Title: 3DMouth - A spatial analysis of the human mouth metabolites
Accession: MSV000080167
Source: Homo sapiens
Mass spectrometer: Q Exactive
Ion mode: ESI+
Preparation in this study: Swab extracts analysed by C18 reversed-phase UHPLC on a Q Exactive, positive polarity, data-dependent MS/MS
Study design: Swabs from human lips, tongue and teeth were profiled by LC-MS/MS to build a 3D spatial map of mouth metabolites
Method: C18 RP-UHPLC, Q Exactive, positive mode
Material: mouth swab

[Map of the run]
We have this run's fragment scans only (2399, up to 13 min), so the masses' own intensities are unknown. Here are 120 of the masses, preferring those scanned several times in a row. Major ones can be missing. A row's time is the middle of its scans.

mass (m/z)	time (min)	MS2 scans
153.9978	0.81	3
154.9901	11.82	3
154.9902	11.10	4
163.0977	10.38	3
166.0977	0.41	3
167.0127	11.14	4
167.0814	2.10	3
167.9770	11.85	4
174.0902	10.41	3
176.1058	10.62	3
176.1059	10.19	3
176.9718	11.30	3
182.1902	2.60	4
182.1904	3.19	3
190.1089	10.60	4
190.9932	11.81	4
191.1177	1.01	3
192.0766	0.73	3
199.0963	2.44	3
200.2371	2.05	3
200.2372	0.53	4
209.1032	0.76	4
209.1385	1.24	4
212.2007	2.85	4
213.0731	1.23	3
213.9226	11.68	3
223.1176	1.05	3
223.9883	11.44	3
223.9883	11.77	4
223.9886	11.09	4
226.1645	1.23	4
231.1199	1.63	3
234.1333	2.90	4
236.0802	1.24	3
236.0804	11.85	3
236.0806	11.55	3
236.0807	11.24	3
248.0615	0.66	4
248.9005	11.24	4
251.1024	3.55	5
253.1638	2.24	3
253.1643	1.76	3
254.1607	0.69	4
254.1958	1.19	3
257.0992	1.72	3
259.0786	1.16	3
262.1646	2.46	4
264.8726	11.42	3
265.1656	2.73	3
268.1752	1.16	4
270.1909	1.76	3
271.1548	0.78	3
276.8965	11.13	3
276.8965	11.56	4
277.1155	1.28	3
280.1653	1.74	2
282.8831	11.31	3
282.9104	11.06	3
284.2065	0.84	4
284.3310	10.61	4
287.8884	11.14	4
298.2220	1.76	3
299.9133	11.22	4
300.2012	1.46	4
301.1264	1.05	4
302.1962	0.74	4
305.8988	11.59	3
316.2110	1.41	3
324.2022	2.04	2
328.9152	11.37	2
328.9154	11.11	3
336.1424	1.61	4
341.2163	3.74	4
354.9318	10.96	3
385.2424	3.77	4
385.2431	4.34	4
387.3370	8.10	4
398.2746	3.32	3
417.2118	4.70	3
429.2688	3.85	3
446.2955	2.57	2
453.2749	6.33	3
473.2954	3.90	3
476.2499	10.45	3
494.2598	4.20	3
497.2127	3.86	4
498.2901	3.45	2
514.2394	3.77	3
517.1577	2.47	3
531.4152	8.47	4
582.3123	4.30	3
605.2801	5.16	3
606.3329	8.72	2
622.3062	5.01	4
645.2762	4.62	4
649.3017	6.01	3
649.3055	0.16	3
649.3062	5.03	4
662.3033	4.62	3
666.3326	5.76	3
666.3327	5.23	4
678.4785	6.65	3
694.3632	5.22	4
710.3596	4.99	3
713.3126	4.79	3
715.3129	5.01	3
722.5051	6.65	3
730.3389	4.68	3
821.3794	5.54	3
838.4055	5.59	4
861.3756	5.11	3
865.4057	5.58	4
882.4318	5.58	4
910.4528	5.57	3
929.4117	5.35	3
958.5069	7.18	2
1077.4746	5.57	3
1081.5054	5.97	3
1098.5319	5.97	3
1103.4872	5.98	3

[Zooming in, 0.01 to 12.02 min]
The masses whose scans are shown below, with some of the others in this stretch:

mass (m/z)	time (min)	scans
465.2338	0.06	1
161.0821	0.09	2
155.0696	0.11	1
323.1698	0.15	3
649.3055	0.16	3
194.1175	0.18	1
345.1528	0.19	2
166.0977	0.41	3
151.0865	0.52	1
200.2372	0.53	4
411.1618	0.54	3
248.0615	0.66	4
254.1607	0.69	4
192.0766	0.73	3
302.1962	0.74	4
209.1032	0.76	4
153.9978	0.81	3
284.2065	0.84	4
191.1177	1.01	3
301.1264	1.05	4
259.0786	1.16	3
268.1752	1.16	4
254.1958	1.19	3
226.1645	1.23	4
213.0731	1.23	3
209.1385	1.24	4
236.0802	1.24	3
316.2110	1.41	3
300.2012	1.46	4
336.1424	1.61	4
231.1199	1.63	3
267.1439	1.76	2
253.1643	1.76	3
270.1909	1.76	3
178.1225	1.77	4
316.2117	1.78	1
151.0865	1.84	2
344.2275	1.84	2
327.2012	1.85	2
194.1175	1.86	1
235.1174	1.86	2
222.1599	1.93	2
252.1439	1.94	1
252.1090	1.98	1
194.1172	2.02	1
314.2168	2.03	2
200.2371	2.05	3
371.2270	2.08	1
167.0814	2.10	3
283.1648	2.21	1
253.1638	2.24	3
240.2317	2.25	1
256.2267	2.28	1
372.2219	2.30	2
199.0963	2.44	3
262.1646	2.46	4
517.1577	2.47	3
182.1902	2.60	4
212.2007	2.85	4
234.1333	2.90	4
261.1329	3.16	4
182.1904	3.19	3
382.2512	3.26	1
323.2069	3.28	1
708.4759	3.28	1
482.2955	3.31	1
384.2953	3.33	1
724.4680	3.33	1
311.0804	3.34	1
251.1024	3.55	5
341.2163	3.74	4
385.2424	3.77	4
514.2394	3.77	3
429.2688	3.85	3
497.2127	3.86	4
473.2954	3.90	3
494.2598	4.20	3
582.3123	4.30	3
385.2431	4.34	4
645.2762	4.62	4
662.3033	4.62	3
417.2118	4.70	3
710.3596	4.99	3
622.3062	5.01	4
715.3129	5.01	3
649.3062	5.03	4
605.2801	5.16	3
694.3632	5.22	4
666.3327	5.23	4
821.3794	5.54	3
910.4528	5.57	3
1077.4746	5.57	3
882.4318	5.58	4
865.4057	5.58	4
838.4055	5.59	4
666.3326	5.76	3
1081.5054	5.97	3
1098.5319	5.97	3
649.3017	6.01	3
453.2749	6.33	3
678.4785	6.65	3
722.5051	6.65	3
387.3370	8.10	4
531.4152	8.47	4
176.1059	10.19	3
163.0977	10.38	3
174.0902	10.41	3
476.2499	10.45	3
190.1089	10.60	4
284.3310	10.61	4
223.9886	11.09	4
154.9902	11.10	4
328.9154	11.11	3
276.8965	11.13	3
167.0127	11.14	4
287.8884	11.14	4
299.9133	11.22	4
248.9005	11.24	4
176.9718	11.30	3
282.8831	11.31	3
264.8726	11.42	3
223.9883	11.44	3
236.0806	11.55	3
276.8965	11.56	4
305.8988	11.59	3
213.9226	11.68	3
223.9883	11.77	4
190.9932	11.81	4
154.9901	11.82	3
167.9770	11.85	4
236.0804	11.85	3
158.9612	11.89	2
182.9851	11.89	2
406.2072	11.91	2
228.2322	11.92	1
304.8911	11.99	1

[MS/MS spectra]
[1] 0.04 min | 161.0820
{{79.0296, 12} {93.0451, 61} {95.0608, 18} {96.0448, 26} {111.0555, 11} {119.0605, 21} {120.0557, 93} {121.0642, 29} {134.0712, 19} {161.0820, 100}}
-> The ion is C8H9N4+.
Peaks: m/z 161.0820 precursor; m/z 134.0712 C7H8N3+ (loss of HCN); m/z 120.0557 C6H6N3+ (loss of C2H3N); m/z 119.0605 C7H7N2+ (loss of CH2N2); m/z 95.0608 C5H7N2+ (loss of C3H2N2); m/z 93.0451 C5H5N2+ (loss of C3H4N2); m/z 79.0296 C4H3N2+ (loss of C4H6N2)

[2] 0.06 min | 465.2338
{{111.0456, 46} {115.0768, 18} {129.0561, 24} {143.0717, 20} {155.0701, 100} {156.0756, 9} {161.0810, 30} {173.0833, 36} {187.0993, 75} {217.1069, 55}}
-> Ion C21H37O11+, likely [M+H]+ of C21H36O11; structure open.
Peaks: m/z 217.1069 C10H17O5+; m/z 161.0810 C7H13O4+; m/z 143.0717 C7H11O3+; m/z 129.0561 C6H9O3+; m/z 115.0768 C6H11O2+; m/z 111.0456 C6H7O2+

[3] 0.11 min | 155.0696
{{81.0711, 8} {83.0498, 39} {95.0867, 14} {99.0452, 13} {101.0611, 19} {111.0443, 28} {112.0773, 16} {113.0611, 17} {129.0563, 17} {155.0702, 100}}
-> The ion is C8H11O3+. Possibly formed in the source.
Peaks: m/z 129.0563 C6H9O3+ (loss of C2H2); m/z 113.0611 C6H9O2+ (loss of C2H2O); m/z 111.0443 C6H7O2+ (loss of C2H4O); m/z 101.0611 C5H9O2+ (loss of C3H2O); m/z 99.0452 C5H7O2+ (loss of C3H4O); m/z 83.0498 C5H7O+ (loss of C3H4O2); m/z 81.0711 C6H9+ (loss of C2H2O3)

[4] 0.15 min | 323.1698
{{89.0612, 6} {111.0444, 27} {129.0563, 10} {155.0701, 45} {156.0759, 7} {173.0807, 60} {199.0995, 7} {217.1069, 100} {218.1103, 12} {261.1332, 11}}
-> The ion is C14H27O8+.
Peaks: m/z 261.1332 C12H21O6+ (loss of C2H6O2); m/z 217.1069 C10H17O5+; m/z 173.0807 C8H13O4+; m/z 129.0563 C6H9O3+; m/z 111.0444 C6H7O2+; m/z 89.0612 C4H9O2+

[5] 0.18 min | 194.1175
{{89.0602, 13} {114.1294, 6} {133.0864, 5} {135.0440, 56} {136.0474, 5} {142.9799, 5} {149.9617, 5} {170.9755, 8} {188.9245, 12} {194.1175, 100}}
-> The ion is C11H16NO2+.
Peaks: m/z 194.1175 precursor; m/z 135.0440 C8H7O2+ (loss of C3H9N)

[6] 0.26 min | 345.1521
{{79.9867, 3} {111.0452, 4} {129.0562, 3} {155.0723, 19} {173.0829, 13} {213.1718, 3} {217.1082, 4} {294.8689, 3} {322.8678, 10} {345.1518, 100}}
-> The ion is C14H26NaO8+. This ion alone may not settle the call.
Peaks: m/z 345.1518 precursor; m/z 217.1082 C10H17O5+; m/z 173.0829 C8H13O4+; m/z 129.0562 C6H9O3+; m/z 111.0452 C6H7O2+

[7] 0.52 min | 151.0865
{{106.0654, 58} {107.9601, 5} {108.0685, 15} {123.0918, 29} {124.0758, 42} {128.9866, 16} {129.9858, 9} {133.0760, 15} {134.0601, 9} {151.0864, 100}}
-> Ion C8H11N2O+, likely [M+H]+ of C8H10N2O; structure open.
Peaks: m/z 151.0864 precursor; m/z 134.0601 C8H8NO+ (loss of NH3); m/z 124.0758 C7H10NO+ (loss of HCN); m/z 123.0918 C7H11N2+ (loss of CO); m/z 106.0654 C7H8N+ (loss of CH3NO)

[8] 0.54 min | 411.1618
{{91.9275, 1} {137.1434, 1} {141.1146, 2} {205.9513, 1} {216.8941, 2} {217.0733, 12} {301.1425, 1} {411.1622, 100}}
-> The ion is C18H28NaO9+. Likely class: Carboxylic acids and derivatives. This ion alone may not settle the call.
Peaks: m/z 411.1622 precursor; m/z 301.1425 C16H22NaO4+; m/z 217.0733 C9H13O6+

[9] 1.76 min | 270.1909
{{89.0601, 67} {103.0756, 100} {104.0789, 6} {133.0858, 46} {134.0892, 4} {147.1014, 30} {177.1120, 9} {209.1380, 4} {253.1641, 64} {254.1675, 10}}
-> C11H24O6, seen as [M+NH4]+; assigned to 2,5,8,11,14-Pentaoxahexadecan-16-ol, COCCOCCOCCOCCOCCO. Likely class: Organooxygen compounds.
Peaks: m/z 253.1641 C11H25O6+ (loss of NH3); m/z 177.1120 C8H17O4+; m/z 147.1014 C7H15O3+ (piece *CCOCCOCCOC); m/z 103.0756 C5H11O2+ (piece *CCOCCOC); m/z 89.0601 C4H9O2+
Structure candidates for C11H24O6 [M+NH4]+, most likely first: 95% 2,5,8,11,14-Pentaoxahexadecan-16-ol, COCCOCCOCCOCCOCCO; 5% other

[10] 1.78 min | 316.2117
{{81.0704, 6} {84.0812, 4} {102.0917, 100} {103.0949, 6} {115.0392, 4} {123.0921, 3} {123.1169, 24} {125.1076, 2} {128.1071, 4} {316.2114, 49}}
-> Ion C16H30NO5+, likely [M+H]+ of C16H29NO5; structure open.
Peaks: m/z 316.2114 precursor; m/z 128.1071 C7H14NO+; m/z 123.1169 C9H15+; m/z 102.0917 C5H12NO+; m/z 84.0812 C5H10N+; m/z 81.0704 C6H9+
Structure candidates for C16H29NO5 [M+H]+, most likely first: 11% COC(=O)CCC(=O)OCCN1C(C)(C)CC(O)CC1(C)C; 3% CC1(C)CC(OC(=O)CCCC(=O)O)CC(C)(C)N1CCO (in silico); 3% COC(=O)CCC(=O)OC1CC(C)(C)N(CCO)C(C)(C)C1 (in silico); 83% other

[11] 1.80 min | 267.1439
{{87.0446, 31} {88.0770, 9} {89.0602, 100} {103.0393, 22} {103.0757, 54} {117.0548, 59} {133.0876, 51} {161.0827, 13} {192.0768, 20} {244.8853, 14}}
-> Ion C11H23O7+, likely [M+H]+ of C11H22O7; structure open.
Peaks: m/z 161.0827 C7H13O4+; m/z 117.0548 C5H9O3+; m/z 103.0757 C5H11O2+; m/z 103.0393 C4H7O3+; m/z 89.0602 C4H9O2+; m/z 87.0446 C4H7O2+
Structure candidates for C11H22O7 [M+H]+, most likely first: 11% O=COCCOCCOCCOCCOCCO (in silico); 89% other

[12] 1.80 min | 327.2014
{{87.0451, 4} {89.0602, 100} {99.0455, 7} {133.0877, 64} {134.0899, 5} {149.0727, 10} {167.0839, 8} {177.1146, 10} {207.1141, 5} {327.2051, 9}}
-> C14H30O8, seen as [M+H]+; assigned to heptaethylene glycol, OCCOCCOCCOCCOCCOCCOCCO. Likely class: Organooxygen compounds.
Peaks: m/z 327.2051 precursor; m/z 167.0839 C13H11+; m/z 99.0455 C5H7O2+; m/z 89.0602 C4H9O2+ (piece *CCOCCO)
Structure candidates for C14H30O8 [M+H]+, most likely first: 98% heptaethylene glycol, OCCOCCOCCOCCOCCOCCOCCO; 2% other

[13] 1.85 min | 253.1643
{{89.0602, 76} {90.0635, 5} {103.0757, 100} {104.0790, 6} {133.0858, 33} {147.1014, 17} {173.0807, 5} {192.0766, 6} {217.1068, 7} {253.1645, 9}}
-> Elutes with scan 9, and together they fit one molecule, C11H24O6, as [M+NH4]+ there and [M+H]+ here. So this ion is probably C11H25O6+.
Peaks: m/z 253.1645 precursor; m/z 173.0807 C8H13O4+; m/z 147.1014 C7H15O3+; m/z 103.0757 C5H11O2+; m/z 89.0602 C4H9O2+
Structure candidates for C11H24O6 [M+H]+, most likely first: 19% 2,5,8,11,14-Pentaoxahexadecan-16-ol, COCCOCCOCCOCCOCCO; 81% other

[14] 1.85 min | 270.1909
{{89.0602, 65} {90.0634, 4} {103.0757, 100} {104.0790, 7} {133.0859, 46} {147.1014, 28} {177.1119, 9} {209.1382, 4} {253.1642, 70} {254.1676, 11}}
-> C11H24O6, seen as [M+NH4]+; assigned to 2,5,8,11,14-Pentaoxahexadecan-16-ol, COCCOCCOCCOCCOCCO.
Peaks: m/z 253.1642 C11H25O6+ (loss of NH3); m/z 177.1119 C8H17O4+; m/z 147.1014 C7H15O3+ (piece *CCOCCOCCOC); m/z 103.0757 C5H11O2+ (piece *CCOCCOC); m/z 89.0602 C4H9O2+
Structure candidates for C11H24O6 [M+NH4]+, most likely first: 95% 2,5,8,11,14-Pentaoxahexadecan-16-ol, COCCOCCOCCOCCOCCO; 5% other

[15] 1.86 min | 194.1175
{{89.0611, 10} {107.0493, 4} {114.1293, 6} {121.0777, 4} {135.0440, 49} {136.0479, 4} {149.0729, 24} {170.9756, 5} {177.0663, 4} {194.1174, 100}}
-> The ion is C11H16NO2+.
Peaks: m/z 194.1174 precursor; m/z 135.0440 C8H7O2+ (loss of C3H9N); m/z 107.0493 C7H7O+ (loss of C4H9NO)

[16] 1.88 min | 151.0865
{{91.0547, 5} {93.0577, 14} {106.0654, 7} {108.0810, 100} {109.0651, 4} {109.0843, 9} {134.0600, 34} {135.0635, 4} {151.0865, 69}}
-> Ion C8H11N2O+, likely [M+H]+ of C8H10N2O; structure open.
Peaks: m/z 151.0865 precursor; m/z 134.0600 C8H8NO+ (loss of NH3); m/z 109.0651 C7H9O+ (loss of CH2N2); m/z 108.0810 C7H10N+ (loss of HNCO); m/z 106.0654 C7H8N+ (loss of CH3NO); m/z 91.0547 C7H7+ (loss of CH4N2O)
Structure candidates for C8H10N2O [M+H]+, most likely first: 16% (4-methylphenyl)urea, Cc1ccc(NC(N)=O)cc1; 5% (3-methylphenyl)urea, Cc1cccc(NC(N)=O)c1; 5% (2-methylphenyl)urea, Cc1ccccc1NC(N)=O; 74% other

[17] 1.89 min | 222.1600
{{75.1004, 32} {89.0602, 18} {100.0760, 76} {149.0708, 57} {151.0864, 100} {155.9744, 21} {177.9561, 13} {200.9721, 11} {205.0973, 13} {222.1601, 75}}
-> Ion C12H20N3O+, likely [M+H]+ of C12H19N3O; structure open.
Peaks: m/z 222.1601 precursor; m/z 151.0864 C8H11N2O+ (loss of C4H9N); m/z 149.0708 C8H9N2O+ (loss of C4H11N); m/z 100.0760 C5H10NO+
Structure candidates for C12H19N3O [M+H]+, most likely first: 12% 3-(3-amino-4-methylphenyl)-1,1-diethylurea, CCN(CC)C(=O)Nc1ccc(C)c(N)c1; 11% 3-(3-amino-2-methylphenyl)-1,1-diethylurea, CCN(CC)C(=O)Nc1cccc(N)c1C; 8% 3-(5-amino-2-methylphenyl)-1,1-diethylurea, CCN(CC)C(=O)Nc1cc(N)ccc1C; 69% other

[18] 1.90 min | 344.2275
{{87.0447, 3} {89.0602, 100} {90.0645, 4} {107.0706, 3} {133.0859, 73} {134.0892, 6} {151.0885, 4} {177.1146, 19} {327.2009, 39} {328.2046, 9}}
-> Elutes with scan 12, and the two masses fit one molecule, C14H30O8, as [M+H]+ there and [M+NH4]+ here. C14H30O8, seen as [M+NH4]+; assigned to heptaethylene glycol, OCCOCCOCCOCCOCCOCCOCCO.
Peaks: m/z 327.2009 C14H31O8+ (loss of NH3); m/z 89.0602 C4H9O2+ (piece *CCOCCO)
Structure candidates for C14H30O8 [M+NH4]+, most likely first: 96% heptaethylene glycol, OCCOCCOCCOCCOCCOCCOCCO; 4% other

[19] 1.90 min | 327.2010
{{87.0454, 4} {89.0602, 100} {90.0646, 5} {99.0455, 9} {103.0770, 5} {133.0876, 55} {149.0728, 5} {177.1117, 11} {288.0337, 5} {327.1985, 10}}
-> C14H30O8, seen as [M+H]+; assigned to heptaethylene glycol, OCCOCCOCCOCCOCCOCCOCCO.
Peaks: m/z 327.1985 precursor; m/z 177.1117 C8H17O4+ (piece *CCOCCOCCOCCO); m/z 103.0770 C5H11O2+; m/z 99.0455 C5H7O2+; m/z 89.0602 C4H9O2+ (piece *CCOCCO); m/z 87.0454 C4H7O2+
Structure candidates for C14H30O8 [M+H]+, most likely first: 98% heptaethylene glycol, OCCOCCOCCOCCOCCOCCOCCO; 2% other

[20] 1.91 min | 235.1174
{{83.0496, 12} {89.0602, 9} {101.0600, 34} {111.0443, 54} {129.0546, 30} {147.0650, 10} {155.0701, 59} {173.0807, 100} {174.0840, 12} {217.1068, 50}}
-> Ion C10H19O6+, likely [M+H]+ of C10H18O6; structure open.
Peaks: m/z 217.1068 C10H17O5+ (loss of H2O); m/z 173.0807 C8H13O4+ (loss of C2H6O2); m/z 147.0650 C6H11O4+ (loss of C4H8O2); m/z 129.0546 C6H9O3+; m/z 111.0443 C6H7O2+; m/z 101.0600 C5H9O2+; m/z 89.0602 C4H9O2+; m/z 83.0496 C5H7O+
Structure candidates for C10H18O6 [M+H]+, most likely first: 52% 6-[2-(2-hydroxyethoxy)ethoxy]-6-oxohexanoic acid, O=C(O)CCCCC(=O)OCCOCCO; 18% bis(2-hydroxyethyl) hexanedioate, O=C(CCCCC(=O)OCCO)OCCO; 30% other

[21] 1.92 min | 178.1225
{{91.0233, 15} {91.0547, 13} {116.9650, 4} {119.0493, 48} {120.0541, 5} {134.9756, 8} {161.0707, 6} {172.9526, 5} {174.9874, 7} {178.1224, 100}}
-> The ion is C11H16NO+.
Peaks: m/z 178.1224 precursor; m/z 119.0493 C8H7O+ (loss of C3H9N); m/z 91.0547 C7H7+ (loss of C4H9NO)

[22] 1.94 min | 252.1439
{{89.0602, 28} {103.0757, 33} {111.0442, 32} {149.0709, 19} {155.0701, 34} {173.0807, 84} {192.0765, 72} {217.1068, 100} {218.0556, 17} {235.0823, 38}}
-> Elutes with scan 20, and together they fit one molecule, C10H18O6, as [M+H]+ there and [M+NH4]+ here. [M+NH4]+ of C10H18O6; a weak lead is 6-[2-(2-hydroxyethoxy)ethoxy]-6-oxohexanoic acid, O=C(O)CCCCC(=O)OCCOCCO or something close to it.
Peaks: m/z 217.1068 C10H17O5+ (loss of H2O + NH3); m/z 173.0807 C8H13O4+; m/z 111.0442 C6H7O2+; m/z 103.0757 C5H11O2+; m/z 89.0602 C4H9O2+
Structure candidates for C10H18O6 [M+NH4]+, most likely first: 41% 6-[2-(2-hydroxyethoxy)ethoxy]-6-oxohexanoic acid, O=C(O)CCCCC(=O)OCCOCCO; 22% bis(2-hydroxyethyl) hexanedioate, O=C(CCCCC(=O)OCCO)OCCO; 4% bis(2-hydroxyethyl) 3-methylpentanedioate, CC(CC(=O)OCCO)CC(=O)OCCO; 33% other

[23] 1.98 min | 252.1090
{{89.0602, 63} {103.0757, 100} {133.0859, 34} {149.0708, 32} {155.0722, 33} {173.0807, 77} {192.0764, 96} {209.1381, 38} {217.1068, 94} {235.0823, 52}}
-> Ion C10H14N5O3+, likely [M+H]+ of C10H13N5O3; structure open.
Peaks: m/z 235.0823 C10H11N4O3+ (loss of NH3); m/z 192.0764 C9H10N3O2+ (loss of CH4N2O); m/z 173.0807 C9H9N4+ (loss of CH5NO3); m/z 149.0708 C8H9N2O+; m/z 103.0757 C5H11O2+; m/z 89.0602 C4H9O2+

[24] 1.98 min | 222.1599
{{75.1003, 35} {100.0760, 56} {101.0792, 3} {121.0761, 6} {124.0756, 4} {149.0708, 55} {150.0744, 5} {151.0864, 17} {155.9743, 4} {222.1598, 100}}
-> Ion C12H20N3O+, likely [M+H]+ of C12H19N3O; structure open.
Peaks: m/z 222.1598 precursor; m/z 151.0864 C8H11N2O+ (loss of C4H9N); m/z 149.0708 C8H9N2O+ (loss of C4H11N); m/z 124.0756 C7H10NO+ (loss of C5H10N2); m/z 121.0761 C7H9N2+; m/z 100.0760 C5H10NO+
Structure candidates for C12H19N3O [M+H]+, most likely first: 12% 3-(3-amino-4-methylphenyl)-1,1-diethylurea, CCN(CC)C(=O)Nc1ccc(C)c(N)c1; 11% 3-(3-amino-2-methylphenyl)-1,1-diethylurea, CCN(CC)C(=O)Nc1cccc(N)c1C; 8% 3-(5-amino-2-methylphenyl)-1,1-diethylurea, CCN(CC)C(=O)Nc1cc(N)ccc1C; 69% other

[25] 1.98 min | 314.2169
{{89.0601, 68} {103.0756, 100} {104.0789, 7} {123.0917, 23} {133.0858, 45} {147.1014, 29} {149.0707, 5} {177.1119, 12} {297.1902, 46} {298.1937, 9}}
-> Ion C13H32NO7+, likely [M+NH4]+ of C13H28O7; structure open.
Peaks: m/z 297.1902 C13H29O7+ (loss of NH3); m/z 147.1014 C7H15O3+; m/z 103.0756 C5H11O2+; m/z 89.0601 C4H9O2+
Structure candidates for C13H28O7 [M+NH4]+, most likely first: 50% hexaethylene glycol monomethyl ether, COCCOCCOCCOCCOCCOCCO; 50% other

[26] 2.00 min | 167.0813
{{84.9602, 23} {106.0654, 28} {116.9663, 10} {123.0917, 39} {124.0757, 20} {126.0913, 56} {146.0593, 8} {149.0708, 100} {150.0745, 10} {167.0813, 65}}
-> Ion C8H11N2O2+, likely [M+H]+ of C8H10N2O2; structure open.
Peaks: m/z 167.0813 precursor; m/z 149.0708 C8H9N2O+ (loss of H2O); m/z 124.0757 C7H10NO+ (loss of HNCO); m/z 123.0917 C7H11N2+ (loss of CO2); m/z 106.0654 C7H8N+ (loss of CH3NO2)

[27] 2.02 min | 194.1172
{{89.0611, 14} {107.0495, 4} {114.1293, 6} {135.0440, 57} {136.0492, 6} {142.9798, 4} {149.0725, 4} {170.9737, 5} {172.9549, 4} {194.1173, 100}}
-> The ion is C11H16NO2+.
Peaks: m/z 194.1173 precursor; m/z 135.0440 C8H7O2+ (loss of C3H9N); m/z 107.0495 C7H7O+ (loss of C4H9NO)

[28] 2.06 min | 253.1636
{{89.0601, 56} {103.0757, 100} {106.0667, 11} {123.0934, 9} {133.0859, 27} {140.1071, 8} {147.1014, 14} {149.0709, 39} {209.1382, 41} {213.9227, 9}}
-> Ion C11H25O6+, likely [M+H]+ of C11H24O6; structure open.
Peaks: m/z 209.1382 C9H21O5+ (loss of C2H4O); m/z 147.1014 C7H15O3+; m/z 103.0757 C5H11O2+; m/z 89.0601 C4H9O2+
Structure candidates for C11H24O6 [M+H]+, most likely first: 12% 2,5,8,11,14-Pentaoxahexadecan-16-ol, COCCOCCOCCOCCOCCO; 88% other

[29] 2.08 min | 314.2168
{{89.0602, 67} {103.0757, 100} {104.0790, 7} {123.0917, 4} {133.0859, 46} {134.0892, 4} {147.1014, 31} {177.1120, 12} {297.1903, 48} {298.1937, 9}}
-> Ion C13H32NO7+, likely [M+NH4]+ of C13H28O7; structure open.
Peaks: m/z 297.1903 C13H29O7+ (loss of NH3); m/z 147.1014 C7H15O3+; m/z 103.0757 C5H11O2+; m/z 89.0602 C4H9O2+
Structure candidates for C13H28O7 [M+NH4]+, most likely first: 50% hexaethylene glycol monomethyl ether, COCCOCCOCCOCCOCCOCCO; 50% other

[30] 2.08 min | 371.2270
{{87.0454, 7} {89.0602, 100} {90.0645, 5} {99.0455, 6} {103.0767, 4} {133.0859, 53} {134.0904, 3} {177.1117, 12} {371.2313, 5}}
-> C16H34O9, seen as [M+H]+; assigned to Octaethylene glycol, OCCOCCOCCOCCOCCOCCOCCOCCO. Likely class: Organooxygen compounds.
Peaks: m/z 371.2313 precursor; m/z 177.1117 C8H17O4+ (piece *CCOCCOCCOCCO); m/z 103.0767 C5H11O2+; m/z 99.0455 C5H7O2+; m/z 89.0602 C4H9O2+ (piece *CCOCCO); m/z 87.0454 C4H7O2+
Structure candidates for C16H34O9 [M+H]+, most likely first: 91% Octaethylene glycol, OCCOCCOCCOCCOCCOCCOCCOCCO; 9% other

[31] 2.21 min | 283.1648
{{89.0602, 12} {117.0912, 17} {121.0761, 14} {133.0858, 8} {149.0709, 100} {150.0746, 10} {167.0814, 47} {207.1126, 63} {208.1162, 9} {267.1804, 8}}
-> Ion C14H23N2O4+, likely [M+H]+ of C14H22N2O4; structure open. Likely class: Benzene and substituted derivatives.
Peaks: m/z 207.1126 C11H15N2O2+ (loss of C3H8O2); m/z 167.0814 C8H11N2O2+; m/z 149.0709 C8H9N2O+; m/z 121.0761 C7H9N2+; m/z 117.0912 C6H13O2+

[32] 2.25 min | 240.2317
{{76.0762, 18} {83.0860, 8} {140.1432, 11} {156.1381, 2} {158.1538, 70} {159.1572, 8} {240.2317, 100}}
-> Ion C15H30NO+, likely [M+H]+ of C15H29NO; structure open.
Peaks: m/z 240.2317 precursor; m/z 158.1538 C9H20NO+ (loss of C6H10); m/z 140.1432 C9H18N+; m/z 83.0860 C6H11+; m/z 76.0762 C3H10NO+
Structure candidates for C15H29NO [M+H]+, most likely first: 7% N-(2-cyclohexyloxypropyl)cyclohexanamine, CC(CNC1CCCCC1)OC1CCCCC1; 6% 1-(dicyclohexylamino)propan-2-ol, CC(O)CN(C1CCCCC1)C1CCCCC1; 6% N-(2-cyclohexyloxyethyl)-N-methylcyclohexanamine, CN(CCOC1CCCCC1)C1CCCCC1; 81% other

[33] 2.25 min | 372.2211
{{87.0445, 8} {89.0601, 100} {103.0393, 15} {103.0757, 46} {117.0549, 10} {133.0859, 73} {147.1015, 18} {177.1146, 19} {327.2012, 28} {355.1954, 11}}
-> Ion C15H34NO9+, likely [M+NH4]+ of C15H30O9; structure open.
Peaks: m/z 355.1954 C15H31O9+ (loss of NH3); m/z 327.2012 C14H31O8+ (loss of CH3NO); m/z 147.1015 C7H15O3+; m/z 117.0549 C5H9O3+; m/z 103.0757 C5H11O2+; m/z 103.0393 C4H7O3+; m/z 89.0601 C4H9O2+; m/z 87.0445 C4H7O2+
Structure candidates for C15H30O9 [M+NH4]+, most likely first: 43% O=C(O)CCOCCOCCOCCOCCOCCOCCO; 9% COC(=O)COCCOCCOCCOCCOCCOCCO; 48% other

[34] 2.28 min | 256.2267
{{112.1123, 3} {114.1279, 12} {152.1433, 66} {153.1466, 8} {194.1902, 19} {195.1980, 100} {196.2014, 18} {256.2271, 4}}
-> The ion is C15H30NO2+.
Peaks: m/z 256.2271 precursor; m/z 194.1902 C13H24N+ (loss of C2H6O2); m/z 152.1433 C10H18N+; m/z 114.1279 C7H16N+

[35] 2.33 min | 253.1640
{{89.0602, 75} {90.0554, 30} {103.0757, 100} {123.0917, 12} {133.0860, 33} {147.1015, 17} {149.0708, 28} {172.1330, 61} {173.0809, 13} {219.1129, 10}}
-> Ion C11H25O6+, likely [M+H]+ of C11H24O6; structure open.
Peaks: m/z 173.0809 C8H13O4+; m/z 147.1015 C7H15O3+; m/z 103.0757 C5H11O2+; m/z 89.0602 C4H9O2+
Structure candidates for C11H24O6 [M+H]+, most likely first: 11% 2,5,8,11,14-Pentaoxahexadecan-16-ol, COCCOCCOCCOCCOCCO; 89% other

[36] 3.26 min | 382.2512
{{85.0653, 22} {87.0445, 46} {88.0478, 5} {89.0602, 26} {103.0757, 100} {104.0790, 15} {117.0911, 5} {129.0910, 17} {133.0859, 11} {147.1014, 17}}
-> Ion C18H37O8+, likely [M+H]+ of C18H36O8; structure open. What was isolated is the M+1 isotope of that ion.

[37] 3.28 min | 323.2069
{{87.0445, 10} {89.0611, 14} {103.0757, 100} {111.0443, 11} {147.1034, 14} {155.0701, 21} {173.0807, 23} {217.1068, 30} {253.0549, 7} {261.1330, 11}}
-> Ion C15H31O7+, likely [M+H]+ of C15H30O7; structure open.
Peaks: m/z 261.1330 C12H21O6+; m/z 173.0807 C8H13O4+; m/z 147.1034 C7H15O3+; m/z 111.0443 C6H7O2+; m/z 103.0757 C5H11O2+; m/z 89.0611 C4H9O2+; m/z 87.0445 C4H7O2+

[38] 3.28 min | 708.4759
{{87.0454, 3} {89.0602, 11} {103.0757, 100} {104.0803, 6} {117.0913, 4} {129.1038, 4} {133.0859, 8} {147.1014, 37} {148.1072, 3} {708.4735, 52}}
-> Best ion formula, uncertain: C32H70NO15+.
Peaks: m/z 708.4735 precursor; m/z 147.1014 C7H15O3+; m/z 117.0913 C6H13O2+; m/z 103.0757 C5H11O2+; m/z 89.0602 C4H9O2+
Structure candidates for C32H66O15 [M+NH4]+, most likely first: 5% COCCOCCOCCOCCOCCOCCOCCOCCOCCOCCOCCOCCOCCOCCOC(C)C (in silico); 4% COCCOCCOCCOCCOCC(C)(COCCOCCOCCOCCOC)COCCOCCOCCOCCOC; 4% CCCOCCOCCOCCOCCOCCOCCOCCOCCOCCOCCOCCOCCOCCOCCOC (in silico); 87% other

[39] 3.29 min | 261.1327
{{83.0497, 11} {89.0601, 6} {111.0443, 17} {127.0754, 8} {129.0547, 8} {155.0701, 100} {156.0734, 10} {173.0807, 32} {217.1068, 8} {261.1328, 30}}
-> Best ion formula, uncertain: C12H21O6+. Possibly formed in the source.
Peaks: m/z 261.1328 precursor; m/z 217.1068 C10H17O5+ (loss of C2H4O); m/z 173.0807 C8H13O4+ (loss of C4H8O2); m/z 129.0547 C6H9O3+; m/z 127.0754 C7H11O2+; m/z 111.0443 C6H7O2+; m/z 89.0601 C4H9O2+; m/z 83.0497 C5H7O+

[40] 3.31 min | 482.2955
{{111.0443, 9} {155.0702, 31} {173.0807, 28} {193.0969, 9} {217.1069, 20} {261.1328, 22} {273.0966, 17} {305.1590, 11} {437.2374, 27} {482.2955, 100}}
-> Best ion formula, uncertain: C22H44NO10+.
Peaks: m/z 482.2955 precursor; m/z 437.2374 C20H37O10+ (loss of C2H7N); m/z 305.1590 C14H25O7+; m/z 261.1328 C12H21O6+; m/z 217.1069 C10H17O5+; m/z 173.0807 C8H13O4+; m/z 111.0443 C6H7O2+

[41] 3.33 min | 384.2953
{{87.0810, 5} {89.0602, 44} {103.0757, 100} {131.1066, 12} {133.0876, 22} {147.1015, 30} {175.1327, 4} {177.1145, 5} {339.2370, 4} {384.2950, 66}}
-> Ion C18H42NO7+, likely [M+NH4]+ of C18H38O7; structure open.
Peaks: m/z 384.2950 precursor; m/z 339.2370 C16H35O7+ (loss of C2H7N); m/z 175.1327 C9H19O3+; m/z 147.1015 C7H15O3+; m/z 131.1066 C7H15O2+; m/z 103.0757 C5H11O2+; m/z 89.0602 C4H9O2+; m/z 87.0810 C5H11O+
Structure candidates for C18H38O7 [M+NH4]+, most likely first: 18% CCCCCOCCOCCOCCOCCOCCOCCOC; 14% CCC(C)COCCOCCOCCOCCOCCOCCOC; 6% CC(C)OCCOCCOCCOCCOCCOCCOC(C)C; 5% COCCOCCOCCOCCOCCOCCOCCC(C)C; 57% other

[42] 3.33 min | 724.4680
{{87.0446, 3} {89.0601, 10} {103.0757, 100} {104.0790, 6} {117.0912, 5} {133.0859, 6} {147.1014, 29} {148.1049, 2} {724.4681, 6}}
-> Tentatively COCCOCCOCCOCCOCCOCCOCCOCCOCCOCCOCCOCCOCCOCCOCCOC (C32H66O16, [M+NH4]+).
Peaks: m/z 724.4681 precursor; m/z 147.1014 C7H15O3+; m/z 117.0912 C6H13O2+; m/z 103.0757 C5H11O2+; m/z 89.0601 C4H9O2+
Structure candidates for C32H66O16 [M+NH4]+, most likely first: 67% COCCOCCOCCOCCOCCOCCOCCOCCOCCOCCOCCOCCOCCOCCOCCOC; 33% other

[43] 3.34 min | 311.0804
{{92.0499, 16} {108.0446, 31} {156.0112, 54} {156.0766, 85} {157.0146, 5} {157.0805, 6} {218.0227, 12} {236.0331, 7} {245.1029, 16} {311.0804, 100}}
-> Likely Sulfadimethoxine, COc1cc(NS(=O)(=O)c2ccc(N)cc2)nc(OC)n1 (C12H14N4O4S, [M+H]+).
Peaks: m/z 311.0804 precursor; m/z 245.1029 C12H13N4O2+ (loss of H2O2S); m/z 218.0227 C6H8N3O4S+ (piece *S(=O)(=O)Nc1cc(OC)nc(OC)n1); m/z 156.0766 C6H10N3O2+ (piece *Nc1cc(OC)nc(OC)n1); m/z 156.0112 C6H6NO2S+ (piece *S(=O)(=O)c1ccc(N)cc1); m/z 108.0446 C6H6NO+; m/z 92.0499 C6H6N+ (piece *c1ccc(N)cc1)
Structure candidates for C12H14N4O4S [M+H]+, most likely first: 79% Sulfadimethoxine, COc1cc(NS(=O)(=O)c2ccc(N)cc2)nc(OC)n1; 9% sulphamoprine, COc1cc(OC)nc(NS(=O)(=O)c2ccc(N)cc2)n1; 5% Sulfadoxine, COc1ncnc(NS(=O)(=O)c2ccc(N)cc2)c1OC; 7% other

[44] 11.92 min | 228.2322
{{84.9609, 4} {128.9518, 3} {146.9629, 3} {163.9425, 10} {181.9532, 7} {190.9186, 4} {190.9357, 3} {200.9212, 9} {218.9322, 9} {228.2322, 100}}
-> Reads as inorganic or metal-containing ion. A better scan would help confirm this.

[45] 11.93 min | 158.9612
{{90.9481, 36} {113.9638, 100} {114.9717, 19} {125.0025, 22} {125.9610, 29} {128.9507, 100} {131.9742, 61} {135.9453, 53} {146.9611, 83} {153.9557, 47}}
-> Reads as inorganic or metal-containing ion.

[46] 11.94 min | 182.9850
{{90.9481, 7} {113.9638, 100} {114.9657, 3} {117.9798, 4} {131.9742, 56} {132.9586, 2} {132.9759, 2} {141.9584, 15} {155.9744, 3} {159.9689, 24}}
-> Reads as inorganic or metal-containing ion.

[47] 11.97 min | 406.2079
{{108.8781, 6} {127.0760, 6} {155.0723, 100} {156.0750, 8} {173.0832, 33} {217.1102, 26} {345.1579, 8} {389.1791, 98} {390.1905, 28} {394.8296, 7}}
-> Best ion formula, uncertain: C18H32NO9+. A better scan would help confirm this.
Peaks: m/z 389.1791 C18H29O9+ (loss of NH3); m/z 345.1579 C16H25O8+ (loss of C2H7NO); m/z 127.0760 C7H11O2+

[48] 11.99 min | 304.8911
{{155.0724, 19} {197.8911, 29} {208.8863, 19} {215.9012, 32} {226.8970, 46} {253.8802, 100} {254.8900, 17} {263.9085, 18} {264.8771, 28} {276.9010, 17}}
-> Reads as inorganic or metal-containing ion.

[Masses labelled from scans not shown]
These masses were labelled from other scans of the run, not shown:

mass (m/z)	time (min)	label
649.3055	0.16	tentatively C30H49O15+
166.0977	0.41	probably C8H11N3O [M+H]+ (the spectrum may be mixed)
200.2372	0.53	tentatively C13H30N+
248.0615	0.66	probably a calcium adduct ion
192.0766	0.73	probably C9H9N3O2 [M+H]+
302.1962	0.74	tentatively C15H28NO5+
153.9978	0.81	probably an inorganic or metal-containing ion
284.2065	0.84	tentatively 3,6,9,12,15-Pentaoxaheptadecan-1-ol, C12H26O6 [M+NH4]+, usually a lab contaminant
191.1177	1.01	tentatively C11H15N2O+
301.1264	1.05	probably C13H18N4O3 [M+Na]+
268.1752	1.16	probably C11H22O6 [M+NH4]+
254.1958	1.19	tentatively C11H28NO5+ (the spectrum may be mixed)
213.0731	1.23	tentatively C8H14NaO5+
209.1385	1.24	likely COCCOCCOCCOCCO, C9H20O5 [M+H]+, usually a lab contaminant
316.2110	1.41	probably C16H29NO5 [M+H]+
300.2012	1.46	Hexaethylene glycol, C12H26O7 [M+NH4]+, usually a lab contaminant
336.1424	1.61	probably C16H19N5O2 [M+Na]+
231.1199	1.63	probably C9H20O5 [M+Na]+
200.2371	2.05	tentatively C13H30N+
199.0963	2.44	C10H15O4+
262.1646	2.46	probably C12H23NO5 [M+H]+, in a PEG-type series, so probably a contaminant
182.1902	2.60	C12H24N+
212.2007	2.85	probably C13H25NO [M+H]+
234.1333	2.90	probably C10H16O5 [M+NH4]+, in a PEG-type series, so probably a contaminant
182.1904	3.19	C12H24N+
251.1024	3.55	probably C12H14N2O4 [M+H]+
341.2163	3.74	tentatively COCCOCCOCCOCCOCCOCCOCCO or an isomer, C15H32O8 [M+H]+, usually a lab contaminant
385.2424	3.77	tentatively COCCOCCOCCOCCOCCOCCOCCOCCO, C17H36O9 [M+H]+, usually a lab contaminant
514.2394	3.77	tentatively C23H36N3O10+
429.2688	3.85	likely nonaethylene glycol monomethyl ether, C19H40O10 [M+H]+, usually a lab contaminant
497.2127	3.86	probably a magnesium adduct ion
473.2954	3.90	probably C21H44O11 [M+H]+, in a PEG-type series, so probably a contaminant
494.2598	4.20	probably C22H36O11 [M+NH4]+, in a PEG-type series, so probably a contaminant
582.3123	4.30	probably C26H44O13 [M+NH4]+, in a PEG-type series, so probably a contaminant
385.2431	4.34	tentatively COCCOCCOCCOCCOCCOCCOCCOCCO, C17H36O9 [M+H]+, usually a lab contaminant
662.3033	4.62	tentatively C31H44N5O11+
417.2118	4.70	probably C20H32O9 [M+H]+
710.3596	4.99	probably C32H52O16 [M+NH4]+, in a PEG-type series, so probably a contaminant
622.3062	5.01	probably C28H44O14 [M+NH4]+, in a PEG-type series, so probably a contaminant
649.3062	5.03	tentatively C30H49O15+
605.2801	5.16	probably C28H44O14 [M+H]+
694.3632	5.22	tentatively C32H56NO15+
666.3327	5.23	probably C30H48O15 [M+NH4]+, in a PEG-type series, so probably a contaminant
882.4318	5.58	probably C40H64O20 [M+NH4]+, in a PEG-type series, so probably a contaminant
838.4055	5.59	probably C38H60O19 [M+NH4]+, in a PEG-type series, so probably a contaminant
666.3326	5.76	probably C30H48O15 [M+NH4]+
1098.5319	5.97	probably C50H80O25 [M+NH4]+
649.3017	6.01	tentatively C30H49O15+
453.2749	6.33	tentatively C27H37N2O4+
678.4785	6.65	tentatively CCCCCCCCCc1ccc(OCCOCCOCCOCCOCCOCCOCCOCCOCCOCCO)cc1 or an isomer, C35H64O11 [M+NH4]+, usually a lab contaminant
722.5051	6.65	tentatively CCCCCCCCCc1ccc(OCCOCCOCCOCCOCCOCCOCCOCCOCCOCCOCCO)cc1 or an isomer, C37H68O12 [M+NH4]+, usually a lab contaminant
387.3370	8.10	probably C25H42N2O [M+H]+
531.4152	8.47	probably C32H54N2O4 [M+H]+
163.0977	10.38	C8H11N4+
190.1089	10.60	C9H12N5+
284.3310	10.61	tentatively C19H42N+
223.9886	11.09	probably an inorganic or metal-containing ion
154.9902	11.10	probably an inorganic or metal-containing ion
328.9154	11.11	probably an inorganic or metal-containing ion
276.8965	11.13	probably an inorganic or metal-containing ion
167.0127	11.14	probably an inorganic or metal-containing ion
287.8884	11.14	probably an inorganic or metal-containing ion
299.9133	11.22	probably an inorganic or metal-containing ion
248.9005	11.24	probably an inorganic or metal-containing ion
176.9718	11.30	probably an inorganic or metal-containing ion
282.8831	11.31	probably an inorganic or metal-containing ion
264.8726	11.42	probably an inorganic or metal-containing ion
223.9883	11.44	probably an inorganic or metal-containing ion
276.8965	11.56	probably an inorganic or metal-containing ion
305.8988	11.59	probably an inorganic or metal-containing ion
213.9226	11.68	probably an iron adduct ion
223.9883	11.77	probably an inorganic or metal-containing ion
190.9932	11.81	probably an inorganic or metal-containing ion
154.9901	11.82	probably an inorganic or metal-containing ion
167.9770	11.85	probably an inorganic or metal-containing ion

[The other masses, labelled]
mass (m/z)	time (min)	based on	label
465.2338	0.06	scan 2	probably C21H36O11 [M+H]+
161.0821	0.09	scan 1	C8H9N4+
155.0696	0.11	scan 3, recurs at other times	C8H11O3+ (perhaps background, or a peak's tail)
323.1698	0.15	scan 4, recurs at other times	C14H27O8+ (perhaps background, or a peak's tail)
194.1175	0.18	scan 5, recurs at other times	C11H16NO2+ (perhaps background, or a peak's tail)
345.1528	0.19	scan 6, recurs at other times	probably C14H26NaO8+ (perhaps background, or a peak's tail)
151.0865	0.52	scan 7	probably C8H10N2O [M+H]+
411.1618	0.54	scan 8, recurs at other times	probably C18H28NaO9+ (perhaps background, or a peak's tail)
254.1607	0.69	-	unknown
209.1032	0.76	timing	probably [M+NH4]+ of the molecule that gives 192.0766 (C9H9N3O2)
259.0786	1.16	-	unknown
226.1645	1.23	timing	probably [M+NH4]+ of the molecule that gives 209.1385 (likely COCCOCCOCCOCCO), usually a lab contaminant
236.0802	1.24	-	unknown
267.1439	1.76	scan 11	probably C11H22O7 [M+H]+
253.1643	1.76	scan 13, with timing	probably [M+H]+ of the molecule that gives 270.1909 (2,5,8,11,14-Pentaoxahexadecan-16-ol), usually a lab contaminant
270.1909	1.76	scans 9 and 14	2,5,8,11,14-Pentaoxahexadecan-16-ol, C11H24O6 [M+NH4]+, usually a lab contaminant
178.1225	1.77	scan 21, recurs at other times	C11H16NO+ (perhaps background, or a peak's tail)
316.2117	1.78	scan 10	probably C16H29NO5 [M+H]+
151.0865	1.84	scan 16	probably C8H10N2O [M+H]+
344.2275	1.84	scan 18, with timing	probably [M+NH4]+ of the molecule that gives 327.2012 (heptaethylene glycol), usually a lab contaminant
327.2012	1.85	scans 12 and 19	heptaethylene glycol, C14H30O8 [M+H]+, usually a lab contaminant
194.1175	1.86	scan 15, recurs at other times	C11H16NO2+ (perhaps background, or a peak's tail)
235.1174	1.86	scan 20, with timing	probably [M+H]+ of the molecule that gives 252.1439 (C10H18O6), usually a lab contaminant
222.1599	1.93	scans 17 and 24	probably C12H19N3O [M+H]+
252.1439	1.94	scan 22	tentatively 6-[2-(2-hydroxyethoxy)ethoxy]-6-oxohexanoic acid or an isomer, C10H18O6 [M+NH4]+, usually a lab contaminant
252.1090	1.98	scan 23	probably C10H13N5O3 [M+H]+
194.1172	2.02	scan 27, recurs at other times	C11H16NO2+ (perhaps background, or a peak's tail)
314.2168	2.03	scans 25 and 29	probably C13H28O7 [M+NH4]+, in a PEG-type series, so probably a contaminant
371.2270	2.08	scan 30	Octaethylene glycol, C16H34O9 [M+H]+, usually a lab contaminant
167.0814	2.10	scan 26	probably C8H10N2O2 [M+H]+
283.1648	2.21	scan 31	probably C14H22N2O4 [M+H]+
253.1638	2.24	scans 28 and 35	probably C11H24O6 [M+H]+
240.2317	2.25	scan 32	probably C15H29NO [M+H]+
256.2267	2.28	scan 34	C15H30NO2+
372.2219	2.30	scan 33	probably C15H30O9 [M+NH4]+
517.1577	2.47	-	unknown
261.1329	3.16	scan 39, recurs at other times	tentatively C12H21O6+ (perhaps background, or a peak's tail)
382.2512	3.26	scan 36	perhaps an isotope peak of C18H37O8+
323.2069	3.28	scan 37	probably C15H30O7 [M+H]+
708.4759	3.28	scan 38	tentatively C32H70NO15+
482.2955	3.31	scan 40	tentatively C22H44NO10+, in a PEG-type series, so probably a contaminant
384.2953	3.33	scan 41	probably C18H38O7 [M+NH4]+
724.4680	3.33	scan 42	tentatively COCCOCCOCCOCCOCCOCCOCCOCCOCCOCCOCCOCCOCCOCCOCCOC, C32H66O16 [M+NH4]+, usually a lab contaminant
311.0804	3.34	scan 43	likely Sulfadimethoxine, C12H14N4O4S [M+H]+, often an added standard
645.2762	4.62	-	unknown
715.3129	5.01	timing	probably [M+Na]+ of the molecule that gives 710.3596 (C32H52O16), in a PEG-type series, so probably a contaminant
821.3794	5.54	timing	probably [M+H]+ of the molecule that gives 838.4055 (C38H60O19), in a PEG-type series, so probably a contaminant
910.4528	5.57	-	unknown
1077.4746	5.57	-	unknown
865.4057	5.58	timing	probably [M+H]+ of the molecule that gives 882.4318 (C40H64O20), in a PEG-type series, so probably a contaminant
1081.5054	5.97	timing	probably [M+H]+ of the molecule that gives 1098.5319 (C50H80O25)
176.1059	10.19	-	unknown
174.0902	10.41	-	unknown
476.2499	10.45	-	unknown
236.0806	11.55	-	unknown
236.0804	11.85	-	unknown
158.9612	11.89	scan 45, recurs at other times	probably an inorganic or metal-containing ion (perhaps background, or a peak's tail)
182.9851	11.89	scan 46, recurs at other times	probably an inorganic or metal-containing ion (perhaps background, or a peak's tail)
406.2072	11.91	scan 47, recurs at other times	tentatively C18H32NO9+ (perhaps background, or a peak's tail)
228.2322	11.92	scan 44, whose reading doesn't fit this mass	unknown
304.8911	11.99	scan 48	probably an inorganic or metal-containing ion

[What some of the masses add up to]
- At 0.73 min, 2 masses probably come from one molecule, C9H9N3O2: 192.0766 [M+H]+ and 209.1032 [M+NH4]+.
- At 1.24 min, 2 masses probably come from one molecule, likely COCCOCCOCCOCCO (C9H20O5), usually a lab contaminant: 209.1385 [M+H]+ and 226.1645 [M+NH4]+.
- At 1.76 min, 2 masses probably come from one molecule, 2,5,8,11,14-Pentaoxahexadecan-16-ol (C11H24O6), usually a lab contaminant: 270.1909 [M+NH4]+ and 253.1643 [M+H]+.
- At 1.85 min, 2 masses probably come from one molecule, heptaethylene glycol (C14H30O8), usually a lab contaminant: 327.2012 [M+H]+ and 344.2275 [M+NH4]+.
- At 1.94 min, 2 masses probably come from one molecule, tentatively 6-[2-(2-hydroxyethoxy)ethoxy]-6-oxohexanoic acid or an isomer (C10H18O6), usually a lab contaminant: 252.1439 [M+NH4]+ and 235.1174 [M+H]+.
- At 4.99 min, 2 masses probably come from one molecule, C32H52O16, in a PEG-type series, so probably a contaminant: 710.3596 [M+NH4]+ and 715.3129 [M+Na]+.
- At 5.58 min, 2 masses probably come from one molecule, C40H64O20, in a PEG-type series, so probably a contaminant: 882.4318 [M+NH4]+ and 865.4057 [M+H]+.
- At 5.59 min, 2 masses probably come from one molecule, C38H60O19, in a PEG-type series, so probably a contaminant: 838.4055 [M+NH4]+ and 821.3794 [M+H]+.
- At 5.97 min, 2 masses probably come from one molecule, C50H80O25: 1098.5319 [M+NH4]+ and 1081.5054 [M+H]+.